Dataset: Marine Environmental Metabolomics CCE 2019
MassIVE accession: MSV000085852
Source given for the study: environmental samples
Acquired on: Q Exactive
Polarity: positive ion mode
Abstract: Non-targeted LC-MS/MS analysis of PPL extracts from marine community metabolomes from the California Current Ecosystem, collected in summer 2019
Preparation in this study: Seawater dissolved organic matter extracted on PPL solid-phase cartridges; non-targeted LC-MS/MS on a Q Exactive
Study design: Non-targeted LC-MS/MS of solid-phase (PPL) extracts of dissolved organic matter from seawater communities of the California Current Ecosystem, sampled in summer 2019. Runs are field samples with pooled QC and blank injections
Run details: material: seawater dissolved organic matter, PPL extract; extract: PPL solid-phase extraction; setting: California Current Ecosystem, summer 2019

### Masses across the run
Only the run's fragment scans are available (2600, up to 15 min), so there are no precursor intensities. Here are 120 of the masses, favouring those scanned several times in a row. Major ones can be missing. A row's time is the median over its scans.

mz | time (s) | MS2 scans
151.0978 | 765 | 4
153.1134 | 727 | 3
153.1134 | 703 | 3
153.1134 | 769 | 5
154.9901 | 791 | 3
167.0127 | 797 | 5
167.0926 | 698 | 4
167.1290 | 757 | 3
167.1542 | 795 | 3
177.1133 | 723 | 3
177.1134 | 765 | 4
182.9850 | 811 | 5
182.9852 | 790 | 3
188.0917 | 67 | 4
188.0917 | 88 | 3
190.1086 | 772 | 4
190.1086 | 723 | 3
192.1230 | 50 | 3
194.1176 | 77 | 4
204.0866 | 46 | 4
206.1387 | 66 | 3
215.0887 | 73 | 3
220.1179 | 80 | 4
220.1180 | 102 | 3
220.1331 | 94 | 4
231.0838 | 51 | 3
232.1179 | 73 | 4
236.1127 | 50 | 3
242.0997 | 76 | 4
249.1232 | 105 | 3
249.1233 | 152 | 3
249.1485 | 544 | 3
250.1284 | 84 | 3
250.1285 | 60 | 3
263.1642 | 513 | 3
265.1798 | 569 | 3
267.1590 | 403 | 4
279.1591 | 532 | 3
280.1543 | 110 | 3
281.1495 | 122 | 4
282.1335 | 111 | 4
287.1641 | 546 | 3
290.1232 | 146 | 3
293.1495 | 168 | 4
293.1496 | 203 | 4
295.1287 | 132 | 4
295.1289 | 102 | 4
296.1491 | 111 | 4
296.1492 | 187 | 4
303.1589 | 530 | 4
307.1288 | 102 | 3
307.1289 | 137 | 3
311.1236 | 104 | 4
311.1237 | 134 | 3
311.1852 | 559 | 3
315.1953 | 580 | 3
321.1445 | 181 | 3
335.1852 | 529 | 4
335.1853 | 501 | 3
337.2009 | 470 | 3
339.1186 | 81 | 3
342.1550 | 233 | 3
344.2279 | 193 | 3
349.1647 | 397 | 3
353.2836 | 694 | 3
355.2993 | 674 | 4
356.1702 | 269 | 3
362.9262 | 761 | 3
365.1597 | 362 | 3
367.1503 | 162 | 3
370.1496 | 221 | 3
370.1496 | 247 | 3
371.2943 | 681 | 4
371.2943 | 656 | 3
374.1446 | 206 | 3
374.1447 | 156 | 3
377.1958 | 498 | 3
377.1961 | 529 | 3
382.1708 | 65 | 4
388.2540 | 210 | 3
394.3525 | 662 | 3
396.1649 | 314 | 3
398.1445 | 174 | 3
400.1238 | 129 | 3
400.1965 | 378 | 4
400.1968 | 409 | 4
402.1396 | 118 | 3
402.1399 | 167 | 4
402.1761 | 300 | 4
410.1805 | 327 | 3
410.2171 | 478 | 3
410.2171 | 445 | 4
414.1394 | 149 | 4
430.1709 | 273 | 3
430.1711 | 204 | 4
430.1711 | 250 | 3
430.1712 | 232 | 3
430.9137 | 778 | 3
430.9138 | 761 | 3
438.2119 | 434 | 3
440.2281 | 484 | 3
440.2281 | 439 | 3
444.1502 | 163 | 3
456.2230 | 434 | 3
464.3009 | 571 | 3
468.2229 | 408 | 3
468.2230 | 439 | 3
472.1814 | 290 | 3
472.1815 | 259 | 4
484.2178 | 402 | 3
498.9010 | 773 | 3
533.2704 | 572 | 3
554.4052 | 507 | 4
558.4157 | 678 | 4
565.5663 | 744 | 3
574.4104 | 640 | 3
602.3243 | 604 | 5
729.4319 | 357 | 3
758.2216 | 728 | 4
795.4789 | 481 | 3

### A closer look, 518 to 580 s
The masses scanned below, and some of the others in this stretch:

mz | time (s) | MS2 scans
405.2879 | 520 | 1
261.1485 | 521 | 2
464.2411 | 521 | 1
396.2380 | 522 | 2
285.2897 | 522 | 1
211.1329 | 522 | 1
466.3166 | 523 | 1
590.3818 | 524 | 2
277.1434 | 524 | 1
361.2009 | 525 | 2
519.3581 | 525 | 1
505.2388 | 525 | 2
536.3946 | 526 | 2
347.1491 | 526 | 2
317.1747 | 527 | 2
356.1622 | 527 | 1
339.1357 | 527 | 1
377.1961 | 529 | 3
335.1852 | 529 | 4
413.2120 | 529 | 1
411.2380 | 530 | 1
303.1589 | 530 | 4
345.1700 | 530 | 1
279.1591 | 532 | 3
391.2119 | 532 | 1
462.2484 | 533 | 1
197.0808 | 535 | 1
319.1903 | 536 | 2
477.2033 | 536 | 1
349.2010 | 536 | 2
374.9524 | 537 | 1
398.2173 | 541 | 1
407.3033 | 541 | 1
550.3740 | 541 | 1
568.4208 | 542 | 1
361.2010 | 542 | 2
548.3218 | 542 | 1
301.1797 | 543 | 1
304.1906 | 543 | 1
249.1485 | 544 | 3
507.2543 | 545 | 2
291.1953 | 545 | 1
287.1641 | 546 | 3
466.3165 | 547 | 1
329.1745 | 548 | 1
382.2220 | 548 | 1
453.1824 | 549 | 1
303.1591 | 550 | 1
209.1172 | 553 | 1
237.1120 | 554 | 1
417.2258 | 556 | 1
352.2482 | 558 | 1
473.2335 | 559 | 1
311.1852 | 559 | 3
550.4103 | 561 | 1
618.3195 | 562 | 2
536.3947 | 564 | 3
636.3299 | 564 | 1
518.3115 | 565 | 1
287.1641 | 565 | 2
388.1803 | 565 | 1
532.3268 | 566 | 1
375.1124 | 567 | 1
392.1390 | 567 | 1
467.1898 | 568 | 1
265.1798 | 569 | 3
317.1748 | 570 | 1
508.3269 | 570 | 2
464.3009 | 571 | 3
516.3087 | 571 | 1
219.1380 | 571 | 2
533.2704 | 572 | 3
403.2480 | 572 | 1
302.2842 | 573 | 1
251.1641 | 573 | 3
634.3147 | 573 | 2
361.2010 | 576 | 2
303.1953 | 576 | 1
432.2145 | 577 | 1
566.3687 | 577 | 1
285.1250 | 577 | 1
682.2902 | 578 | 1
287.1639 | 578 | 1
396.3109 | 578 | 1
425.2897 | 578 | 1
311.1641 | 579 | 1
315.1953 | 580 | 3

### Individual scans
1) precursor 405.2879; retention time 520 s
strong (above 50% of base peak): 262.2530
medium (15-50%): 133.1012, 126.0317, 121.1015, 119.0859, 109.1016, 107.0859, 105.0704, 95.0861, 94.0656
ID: By mass alone: 121.1015 C9H13+, 119.0859 C9H11+, 109.1016 C8H13+, 107.0859 C8H11+, 105.0704 C8H9+, 95.0861 C7H11+, 94.0656 C6H8N+.

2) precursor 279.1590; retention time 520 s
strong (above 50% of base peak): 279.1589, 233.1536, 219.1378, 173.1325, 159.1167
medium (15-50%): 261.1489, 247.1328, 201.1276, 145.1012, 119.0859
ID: The ion is C16H23O4+.
Peak assignments:
- m/z 279.1589 C16H23O4+ precursor
- m/z 261.1489 C16H21O3+
- m/z 247.1328 C15H19O3+
- m/z 233.1536 C15H21O2+
- m/z 219.1378 C14H19O2+
- m/z 201.1276 C14H17O+
- m/z 173.1325 C13H17+
- m/z 159.1167 C12H15+
- m/z 119.0859 C9H11+

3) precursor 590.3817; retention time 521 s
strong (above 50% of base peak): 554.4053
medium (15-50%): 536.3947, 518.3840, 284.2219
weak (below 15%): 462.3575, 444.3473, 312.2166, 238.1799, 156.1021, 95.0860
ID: Mass differences fit HCl to 554.4053. By mass alone: 156.1021 C8H14NO2+, 95.0860 C7H11+.

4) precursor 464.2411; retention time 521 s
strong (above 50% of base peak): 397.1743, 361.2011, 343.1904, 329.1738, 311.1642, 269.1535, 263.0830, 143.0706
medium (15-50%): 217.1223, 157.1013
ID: By mass alone: 157.1013 C12H13+, 143.0706 C7H11O3+.

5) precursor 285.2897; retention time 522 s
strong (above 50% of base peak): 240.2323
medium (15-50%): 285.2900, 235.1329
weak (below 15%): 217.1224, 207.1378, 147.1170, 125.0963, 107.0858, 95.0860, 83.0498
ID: [M+H]+ of C17H36N2O; a weak lead is N-[3-(Dimethylamino)propyl]dodecanamide, CCCCCCCCCCCC(=O)NCCCN(C)C or something close to it. This scan alone may not settle the call.
Peak assignments:
- m/z 285.2900 C17H37N2O+ precursor
- m/z 240.2323 C15H30NO+
- m/z 147.1170 C11H15+
- m/z 125.0963 C8H13O+
- m/z 107.0858 C8H11+
- m/z 95.0860 C7H11+
- m/z 83.0498 C5H7O+

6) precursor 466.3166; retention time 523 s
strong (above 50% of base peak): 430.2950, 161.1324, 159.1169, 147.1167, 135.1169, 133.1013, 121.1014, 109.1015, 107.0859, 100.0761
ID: The ion is C26H44NO6+.
Peak assignments:
- m/z 430.2950 C26H40NO4+
- m/z 161.1324 C12H17+
- m/z 159.1169 C12H15+
- m/z 147.1167 C11H15+
- m/z 135.1169 C10H15+
- m/z 121.1014 C9H13+
- m/z 109.1015 C8H13+
- m/z 107.0859 C8H11+
- m/z 100.0761 C5H10NO+

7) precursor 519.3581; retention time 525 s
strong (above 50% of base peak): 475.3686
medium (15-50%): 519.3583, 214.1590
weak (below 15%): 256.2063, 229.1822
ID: C33H47N2O3+; most likely C33H46N2O3 as [M+H]+. No structure assigned.
Peak assignments:
- m/z 519.3583 C33H47N2O3+ precursor
- m/z 475.3686 C32H47N2O+
- m/z 256.2063 C18H26N+
- m/z 229.1822 C16H23N+•
- m/z 214.1590 C15H20N+

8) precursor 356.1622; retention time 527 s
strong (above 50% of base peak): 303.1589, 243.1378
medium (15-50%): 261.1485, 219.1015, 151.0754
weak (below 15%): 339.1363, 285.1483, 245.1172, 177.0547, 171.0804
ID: Ion formula probably C18H27ClNO4+.
Peak assignments:
- m/z 339.1363 C18H24ClO4+
- m/z 261.1485 C16H21O3+
- m/z 245.1172 C15H17O3+
- m/z 243.1378 C16H19O2+
- m/z 219.1015 C13H15O3+
- m/z 177.0547 C10H9O3+
- m/z 171.0804 C12H11O+
- m/z 151.0754 C9H11O2+

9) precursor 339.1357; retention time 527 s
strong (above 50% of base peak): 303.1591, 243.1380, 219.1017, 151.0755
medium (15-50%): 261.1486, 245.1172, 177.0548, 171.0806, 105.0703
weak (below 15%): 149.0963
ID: Ion formula probably C18H24ClO4+. This ion alone may not settle the call.
Peak assignments:
- m/z 303.1591 C18H23O4+
- m/z 261.1486 C16H21O3+
- m/z 245.1172 C15H17O3+
- m/z 243.1380 C16H19O2+
- m/z 219.1017 C13H15O3+
- m/z 177.0548 C10H9O3+
- m/z 171.0806 C12H11O+
- m/z 151.0755 C9H11O2+
- m/z 149.0963 C10H13O+
- m/z 105.0703 C8H9+

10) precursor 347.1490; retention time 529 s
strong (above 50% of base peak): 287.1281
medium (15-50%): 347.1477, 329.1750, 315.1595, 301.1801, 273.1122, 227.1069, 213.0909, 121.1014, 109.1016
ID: Ion formula probably C19H23O6+. This scan alone may not settle the call.
Peak assignments:
- m/z 347.1477 C19H23O6+ precursor
- m/z 287.1281 C17H19O4+
- m/z 273.1122 C16H17O4+
- m/z 227.1069 C15H15O2+
- m/z 213.0909 C14H13O2+
- m/z 121.1014 C9H13+
- m/z 109.1016 C8H13+

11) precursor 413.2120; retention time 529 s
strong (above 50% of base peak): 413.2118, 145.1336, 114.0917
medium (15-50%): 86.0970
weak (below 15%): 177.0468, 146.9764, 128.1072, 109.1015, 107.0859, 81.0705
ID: By mass alone: 145.1336 C7H17N2O+, 128.1072 C7H14NO+, 114.0917 C6H12NO+, 109.1015 C8H13+, 107.0859 C8H11+, 86.0970 C5H12N+, 81.0705 C6H9+. Commonly read as 86.0970 (leucine or isoleucine immonium), though other structures fit.

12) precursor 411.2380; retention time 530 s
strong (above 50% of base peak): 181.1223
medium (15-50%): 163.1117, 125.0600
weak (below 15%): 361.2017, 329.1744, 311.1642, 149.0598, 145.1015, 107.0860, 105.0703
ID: C22H35O7+; most likely C22H34O7 as [M+H]+. No structure assigned.
Peak assignments:
- m/z 361.2017 C21H29O5+
- m/z 329.1744 C20H25O4+
- m/z 311.1642 C20H23O3+
- m/z 181.1223 C11H17O2+
- m/z 163.1117 C11H15O+
- m/z 149.0598 C9H9O2+
- m/z 125.0600 C7H9O2+
- m/z 107.0860 C8H11+
- m/z 105.0703 C8H9+

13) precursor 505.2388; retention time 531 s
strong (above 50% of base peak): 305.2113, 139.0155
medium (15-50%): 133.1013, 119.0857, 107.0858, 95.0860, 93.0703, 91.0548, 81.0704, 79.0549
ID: By mass alone: 119.0857 C9H11+, 107.0858 C8H11+, 95.0860 C7H11+, 93.0703 C7H9+, 91.0548 C7H7+, 81.0704 C6H9+, 79.0549 C6H7+. Commonly read as 91.0548 (benzyl or tropylium), though other structures fit.

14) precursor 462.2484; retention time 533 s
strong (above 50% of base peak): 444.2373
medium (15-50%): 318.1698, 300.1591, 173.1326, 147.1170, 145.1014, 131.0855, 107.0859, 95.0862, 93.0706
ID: The ion is C25H36NO7+.
Peak assignments:
- m/z 318.1698 C18H24NO4+
- m/z 300.1591 C18H22NO3+
- m/z 173.1326 C13H17+
- m/z 147.1170 C11H15+
- m/z 131.0855 C10H11+
- m/z 107.0859 C8H11+
- m/z 95.0862 C7H11+
- m/z 93.0706 C7H9+

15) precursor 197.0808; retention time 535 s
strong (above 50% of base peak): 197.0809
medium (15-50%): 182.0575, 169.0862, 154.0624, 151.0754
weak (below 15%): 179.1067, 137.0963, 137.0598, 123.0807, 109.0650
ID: The ion is C10H13O4+.
Peak assignments:
- m/z 197.0809 C10H13O4+ precursor
- m/z 182.0575 C9H10O4+•
- m/z 169.0862 C9H13O3+
- m/z 154.0624 C8H10O3+•
- m/z 151.0754 C9H11O2+
- m/z 137.0598 C8H9O2+
- m/z 123.0807 C8H11O+
- m/z 109.0650 C7H9O+

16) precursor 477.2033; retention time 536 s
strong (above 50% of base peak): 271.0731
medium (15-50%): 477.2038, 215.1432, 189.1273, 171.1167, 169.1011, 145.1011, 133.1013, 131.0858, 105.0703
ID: Ranked ion formulas (unconfirmed): C25H34O7P+ 0.84. If right, neutral C25H33O7P, [M+H]+. If C25H34O7P+: peaks explained: 271.0731 C12H16O5P+, 215.1432 C15H19O+, 189.1273 C13H17O+, 171.1167 C13H15+, 169.1011 C13H13+, 131.0858 C10H11+, 105.0703 C8H9+.

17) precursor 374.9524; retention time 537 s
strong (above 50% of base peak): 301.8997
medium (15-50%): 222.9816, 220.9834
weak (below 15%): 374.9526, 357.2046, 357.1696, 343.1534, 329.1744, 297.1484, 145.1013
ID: Unknown.

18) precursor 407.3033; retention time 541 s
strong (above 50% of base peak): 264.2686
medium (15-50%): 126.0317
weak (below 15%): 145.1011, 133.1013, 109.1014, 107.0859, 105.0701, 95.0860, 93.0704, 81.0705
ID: By mass alone: 109.1014 C8H13+, 107.0859 C8H11+, 105.0701 C8H9+, 95.0860 C7H11+, 93.0704 C7H9+, 81.0705 C6H9+.

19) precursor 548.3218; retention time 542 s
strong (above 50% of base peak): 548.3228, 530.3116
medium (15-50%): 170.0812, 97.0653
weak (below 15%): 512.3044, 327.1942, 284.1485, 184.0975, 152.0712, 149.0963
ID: The ion is C30H46NO8+.
Peak assignments:
- m/z 548.3228 C30H46NO8+ precursor
- m/z 530.3116 C30H44NO7+
- m/z 184.0975 C9H14NO3+
- m/z 170.0812 C8H12NO3+
- m/z 152.0712 C8H10NO2+
- m/z 149.0963 C10H13O+
- m/z 97.0653 C6H9O+

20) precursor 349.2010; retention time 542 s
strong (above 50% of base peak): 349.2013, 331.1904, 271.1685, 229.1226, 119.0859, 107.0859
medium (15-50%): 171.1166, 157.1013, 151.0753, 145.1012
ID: C20H29O5+; most likely C20H28O5 as [M+H]+. No structure assigned.
Peak assignments:
- m/z 349.2013 C20H29O5+ precursor
- m/z 331.1904 C20H27O4+
- m/z 229.1226 C15H17O2+
- m/z 171.1166 C13H15+
- m/z 157.1013 C12H13+
- m/z 151.0753 C9H11O2+
- m/z 119.0859 C9H11+
- m/z 107.0859 C8H11+

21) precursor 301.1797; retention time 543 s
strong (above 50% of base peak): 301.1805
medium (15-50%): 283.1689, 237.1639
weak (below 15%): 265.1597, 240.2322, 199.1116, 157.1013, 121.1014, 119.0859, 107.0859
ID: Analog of 3,8,12,16-tetramethyl-7,18-dioxatricyclo[13.3.0.06,8]octadeca-2,11,15-trien-17-one (CC1=CCCC2(C)OC2CCC(C)=CC2OC(=O)C(C)=C2CC1); mass difference -16.0313, -CH4. (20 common, 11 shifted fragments) So [M+H]+ of C19H24O3. Treat the relationship as a lead only.
Peak assignments:
- m/z 301.1805 C19H25O3+ precursor
- m/z 283.1689 C19H23O2+
- m/z 265.1597 C19H21O+
- m/z 237.1639 C18H21+
- m/z 157.1013 C12H13+
- m/z 121.1014 C9H13+
- m/z 119.0859 C9H11+
- m/z 107.0859 C8H11+

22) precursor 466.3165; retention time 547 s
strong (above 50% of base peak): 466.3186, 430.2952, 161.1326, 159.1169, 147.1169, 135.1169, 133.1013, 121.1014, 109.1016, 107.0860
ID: The ion is C26H44NO6+.
Peak assignments:
- m/z 466.3186 C26H44NO6+ precursor
- m/z 430.2952 C26H40NO4+
- m/z 161.1326 C12H17+
- m/z 159.1169 C12H15+
- m/z 147.1169 C11H15+
- m/z 135.1169 C10H15+
- m/z 121.1014 C9H13+
- m/z 109.1016 C8H13+
- m/z 107.0860 C8H11+

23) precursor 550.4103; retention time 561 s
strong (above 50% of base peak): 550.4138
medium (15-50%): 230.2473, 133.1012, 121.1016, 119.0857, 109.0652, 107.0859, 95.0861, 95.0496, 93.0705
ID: The ion is C32H56NO6+.
Peak assignments:
- m/z 550.4138 C32H56NO6+ precursor
- m/z 121.1016 C9H13+
- m/z 119.0857 C9H11+
- m/z 109.0652 C7H9O+
- m/z 107.0859 C8H11+
- m/z 95.0861 C7H11+
- m/z 95.0496 C6H7O+
- m/z 93.0705 C7H9+

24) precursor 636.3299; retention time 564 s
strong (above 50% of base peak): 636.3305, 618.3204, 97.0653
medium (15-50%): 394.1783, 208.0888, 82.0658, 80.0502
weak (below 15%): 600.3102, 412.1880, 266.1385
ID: Mass differences fit H2O to 618.3204, 2 H2O to 600.3102. Ranked ion formulas (unconfirmed): C33H51NO9P+ 0.83. If right, neutral C33H50NO9P, [M+H]+. If C33H51NO9P+: assigned ions: 618.3204 C33H49NO8P+, 600.3102 C33H47NO7P+, 412.1880 C20H31NO6P+, 394.1783 C20H29NO5P+, 266.1385 C14H20NO4+, 97.0653 C6H9O+, 82.0658 C5H8N+, 80.0502 C5H6N+.

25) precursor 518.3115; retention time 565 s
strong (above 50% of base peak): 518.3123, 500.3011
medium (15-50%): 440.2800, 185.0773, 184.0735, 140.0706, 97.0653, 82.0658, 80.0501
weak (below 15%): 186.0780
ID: Best formula C29H43NO7 as [M+H]+; not identified further.
Peak assignments:
- m/z 518.3123 C29H44NO7+ precursor
- m/z 500.3011 C29H42NO6+
- m/z 440.2800 C27H38NO4+
- m/z 140.0706 C7H10NO2+
- m/z 97.0653 C6H9O+
- m/z 82.0658 C5H8N+
- m/z 80.0501 C5H6N+

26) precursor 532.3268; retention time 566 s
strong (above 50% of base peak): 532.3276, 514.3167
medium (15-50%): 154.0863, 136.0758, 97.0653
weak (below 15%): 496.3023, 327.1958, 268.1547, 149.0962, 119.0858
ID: C30H46NO7+; most likely C30H45NO7 as [M+H]+. No structure assigned.
Peak assignments:
- m/z 532.3276 C30H46NO7+ precursor
- m/z 514.3167 C30H44NO6+
- m/z 327.1958 C21H27O3+
- m/z 268.1547 C14H22NO4+
- m/z 154.0863 C8H12NO2+
- m/z 149.0962 C10H13O+
- m/z 136.0758 C8H10NO+
- m/z 119.0858 C9H11+
- m/z 97.0653 C6H9O+

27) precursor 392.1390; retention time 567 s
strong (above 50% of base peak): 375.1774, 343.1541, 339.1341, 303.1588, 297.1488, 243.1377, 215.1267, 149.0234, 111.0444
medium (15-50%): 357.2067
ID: By mass alone: 111.0444 C6H7O2+.

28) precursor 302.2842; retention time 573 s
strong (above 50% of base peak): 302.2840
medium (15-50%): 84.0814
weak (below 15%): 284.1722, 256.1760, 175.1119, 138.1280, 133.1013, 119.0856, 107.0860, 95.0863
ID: Ion formula probably C21H36N+.
Peak assignments:
- m/z 302.2840 C21H36N+ precursor
- m/z 138.1280 C9H16N+
- m/z 119.0856 C9H11+
- m/z 107.0860 C8H11+
- m/z 95.0863 C7H11+
- m/z 84.0814 C5H10N+
Ranked candidates for C21H35N [M+H]+:
- CC(=N)C1CCC2C3CCC4CCCCC4(C)C3CCC12C (13%)
- CC=C(C1=CCC=C(CCCCC(C)CC)CC=C1)N(C)C (8%)
- CC(=N)C1CCC2C3CCC4CC(C)CCC4C3CCC12C (4%)
- not listed (75%)

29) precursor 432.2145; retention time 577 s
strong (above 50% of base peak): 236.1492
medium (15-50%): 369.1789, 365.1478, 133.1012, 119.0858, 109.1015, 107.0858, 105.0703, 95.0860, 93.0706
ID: By mass alone: 119.0858 C9H11+, 109.1015 C8H13+, 107.0858 C8H11+, 105.0703 C8H9+, 95.0860 C7H11+, 93.0706 C7H9+. Ranked ion formulas (unconfirmed): C20H35NO7P+ 0.24.

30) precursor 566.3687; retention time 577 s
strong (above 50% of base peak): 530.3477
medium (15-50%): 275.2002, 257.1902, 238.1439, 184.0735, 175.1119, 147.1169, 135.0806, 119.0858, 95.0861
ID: The ion is C31H52NO8+.
Peak assignments:
- m/z 530.3477 C31H48NO6+
- m/z 275.2002 C18H27O2+
- m/z 257.1902 C18H25O+
- m/z 238.1439 C13H20NO3+
- m/z 175.1119 C12H15O+
- m/z 147.1169 C11H15+
- m/z 135.0806 C9H11O+
- m/z 119.0858 C9H11+
- m/z 95.0861 C7H11+

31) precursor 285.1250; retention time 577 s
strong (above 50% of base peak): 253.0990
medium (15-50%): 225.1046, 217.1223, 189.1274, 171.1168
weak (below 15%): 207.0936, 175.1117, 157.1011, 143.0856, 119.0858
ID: Ion formula probably C15H22ClO3+.
Peak assignments:
- m/z 253.0990 C14H18ClO2+
- m/z 225.1046 C13H18ClO+
- m/z 217.1223 C14H17O2+
- m/z 207.0936 C13H16Cl+
- m/z 189.1274 C13H17O+
- m/z 175.1117 C12H15O+
- m/z 171.1168 C13H15+
- m/z 157.1011 C12H13+
- m/z 143.0856 C11H11+
- m/z 119.0858 C9H11+

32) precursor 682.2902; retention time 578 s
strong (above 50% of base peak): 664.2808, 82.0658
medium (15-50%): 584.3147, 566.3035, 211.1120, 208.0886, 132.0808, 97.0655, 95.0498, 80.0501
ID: Mass differences fit H2O to 664.2808, H3PO4 to 584.3147. By mass alone: 132.0808 C9H10N+, 97.0655 C6H9O+, 95.0498 C6H7O+, 82.0658 C5H8N+, 80.0501 C5H6N+.

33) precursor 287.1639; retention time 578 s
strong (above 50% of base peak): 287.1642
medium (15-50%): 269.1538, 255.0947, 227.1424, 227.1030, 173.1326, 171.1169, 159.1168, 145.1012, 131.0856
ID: The ion is C18H23O3+.
Peak assignments:
- m/z 287.1642 C18H23O3+ precursor
- m/z 269.1538 C18H21O2+
- m/z 173.1326 C13H17+
- m/z 171.1169 C13H15+
- m/z 159.1168 C12H15+
- m/z 131.0856 C10H11+

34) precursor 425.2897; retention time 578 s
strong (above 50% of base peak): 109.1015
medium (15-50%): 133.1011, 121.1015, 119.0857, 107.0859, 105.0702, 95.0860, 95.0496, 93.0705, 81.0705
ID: C24H41O6+; most likely C24H40O6 as [M+H]+. No structure assigned.
Peak assignments:
- m/z 121.1015 C9H13+
- m/z 119.0857 C9H11+
- m/z 109.1015 C8H13+
- m/z 107.0859 C8H11+
- m/z 105.0702 C8H9+
- m/z 95.0860 C7H11+
- m/z 95.0496 C6H7O+
- m/z 93.0705 C7H9+
- m/z 81.0705 C6H9+

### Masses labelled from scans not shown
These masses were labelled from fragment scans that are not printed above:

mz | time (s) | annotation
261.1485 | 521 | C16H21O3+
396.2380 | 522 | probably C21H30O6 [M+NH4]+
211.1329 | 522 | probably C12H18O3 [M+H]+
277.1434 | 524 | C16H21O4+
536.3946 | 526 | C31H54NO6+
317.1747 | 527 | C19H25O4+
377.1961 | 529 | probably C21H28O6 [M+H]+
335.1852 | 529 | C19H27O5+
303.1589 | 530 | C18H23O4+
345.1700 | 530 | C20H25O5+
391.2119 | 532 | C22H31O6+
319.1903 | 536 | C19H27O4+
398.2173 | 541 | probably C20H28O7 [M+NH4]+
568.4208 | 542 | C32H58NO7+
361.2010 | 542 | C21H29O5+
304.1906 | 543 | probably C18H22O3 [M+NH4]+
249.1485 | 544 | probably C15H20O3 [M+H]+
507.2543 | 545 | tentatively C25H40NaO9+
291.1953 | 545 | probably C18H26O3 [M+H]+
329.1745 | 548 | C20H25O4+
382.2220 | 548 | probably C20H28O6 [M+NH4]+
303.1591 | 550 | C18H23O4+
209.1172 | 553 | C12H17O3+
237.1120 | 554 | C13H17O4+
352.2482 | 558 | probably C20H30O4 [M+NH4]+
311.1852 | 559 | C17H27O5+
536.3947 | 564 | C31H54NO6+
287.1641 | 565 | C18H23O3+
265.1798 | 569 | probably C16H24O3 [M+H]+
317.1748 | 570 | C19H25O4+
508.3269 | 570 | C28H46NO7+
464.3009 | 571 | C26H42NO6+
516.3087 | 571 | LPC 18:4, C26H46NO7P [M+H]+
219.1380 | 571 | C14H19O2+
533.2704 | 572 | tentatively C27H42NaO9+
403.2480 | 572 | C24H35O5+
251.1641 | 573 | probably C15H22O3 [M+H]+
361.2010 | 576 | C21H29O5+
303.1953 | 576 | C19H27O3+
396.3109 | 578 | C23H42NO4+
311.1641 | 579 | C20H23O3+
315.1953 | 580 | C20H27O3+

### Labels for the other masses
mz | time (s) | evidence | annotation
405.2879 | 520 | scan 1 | no label
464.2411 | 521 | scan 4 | no label
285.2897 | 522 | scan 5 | tentatively N-[3-(Dimethylamino)propyl]dodecanamide or an isomer, C17H36N2O [M+H]+, usually a lab contaminant
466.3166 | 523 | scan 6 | C26H44NO6+
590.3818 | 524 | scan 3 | no label
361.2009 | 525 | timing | probably [M+H-H2O]+ of the molecule that gives 396.2380 (C21H30O6)
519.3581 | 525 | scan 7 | probably C33H46N2O3 [M+H]+
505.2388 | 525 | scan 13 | no label
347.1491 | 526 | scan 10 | tentatively C19H23O6+
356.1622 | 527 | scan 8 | tentatively C18H27ClNO4+
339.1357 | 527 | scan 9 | tentatively C18H24ClO4+
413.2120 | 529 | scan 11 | no label
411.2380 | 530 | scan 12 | probably C22H34O7 [M+H]+
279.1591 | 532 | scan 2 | C16H23O4+
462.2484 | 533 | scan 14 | C25H36NO7+
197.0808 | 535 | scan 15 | C10H13O4+
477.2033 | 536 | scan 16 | no label
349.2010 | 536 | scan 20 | probably C20H28O5 [M+H]+
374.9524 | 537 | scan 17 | no label
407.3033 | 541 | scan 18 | no label
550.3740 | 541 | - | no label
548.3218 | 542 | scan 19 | C30H46NO8+
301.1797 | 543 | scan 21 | probably C19H24O3 [M+H]+
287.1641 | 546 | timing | probably [M+H]+ of the molecule that gives 304.1906 (C18H22O3)
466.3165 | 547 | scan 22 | C26H44NO6+
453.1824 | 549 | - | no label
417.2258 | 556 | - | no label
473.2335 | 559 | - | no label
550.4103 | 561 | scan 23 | C32H56NO6+
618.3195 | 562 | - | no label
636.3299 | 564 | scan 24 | no label
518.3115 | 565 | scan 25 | probably C29H43NO7 [M+H]+
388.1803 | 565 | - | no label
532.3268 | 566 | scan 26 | probably C30H45NO7 [M+H]+
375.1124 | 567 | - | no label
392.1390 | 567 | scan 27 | no label
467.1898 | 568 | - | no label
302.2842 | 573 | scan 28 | tentatively C21H36N+
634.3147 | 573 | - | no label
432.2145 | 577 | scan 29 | no label
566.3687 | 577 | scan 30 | C31H52NO8+
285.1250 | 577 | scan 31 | tentatively C15H22ClO3+
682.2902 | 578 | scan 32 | no label
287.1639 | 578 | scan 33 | C18H23O3+
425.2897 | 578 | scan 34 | probably C24H40O6 [M+H]+

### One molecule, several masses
- At 522 s, 2 masses probably come from one molecule, C21H30O6: 396.2380 [M+NH4]+ and 361.2009 [M+H-H2O]+.
- At 543 s, 2 masses probably come from one molecule, C18H22O3: 304.1906 [M+NH4]+ and 287.1641 [M+H]+.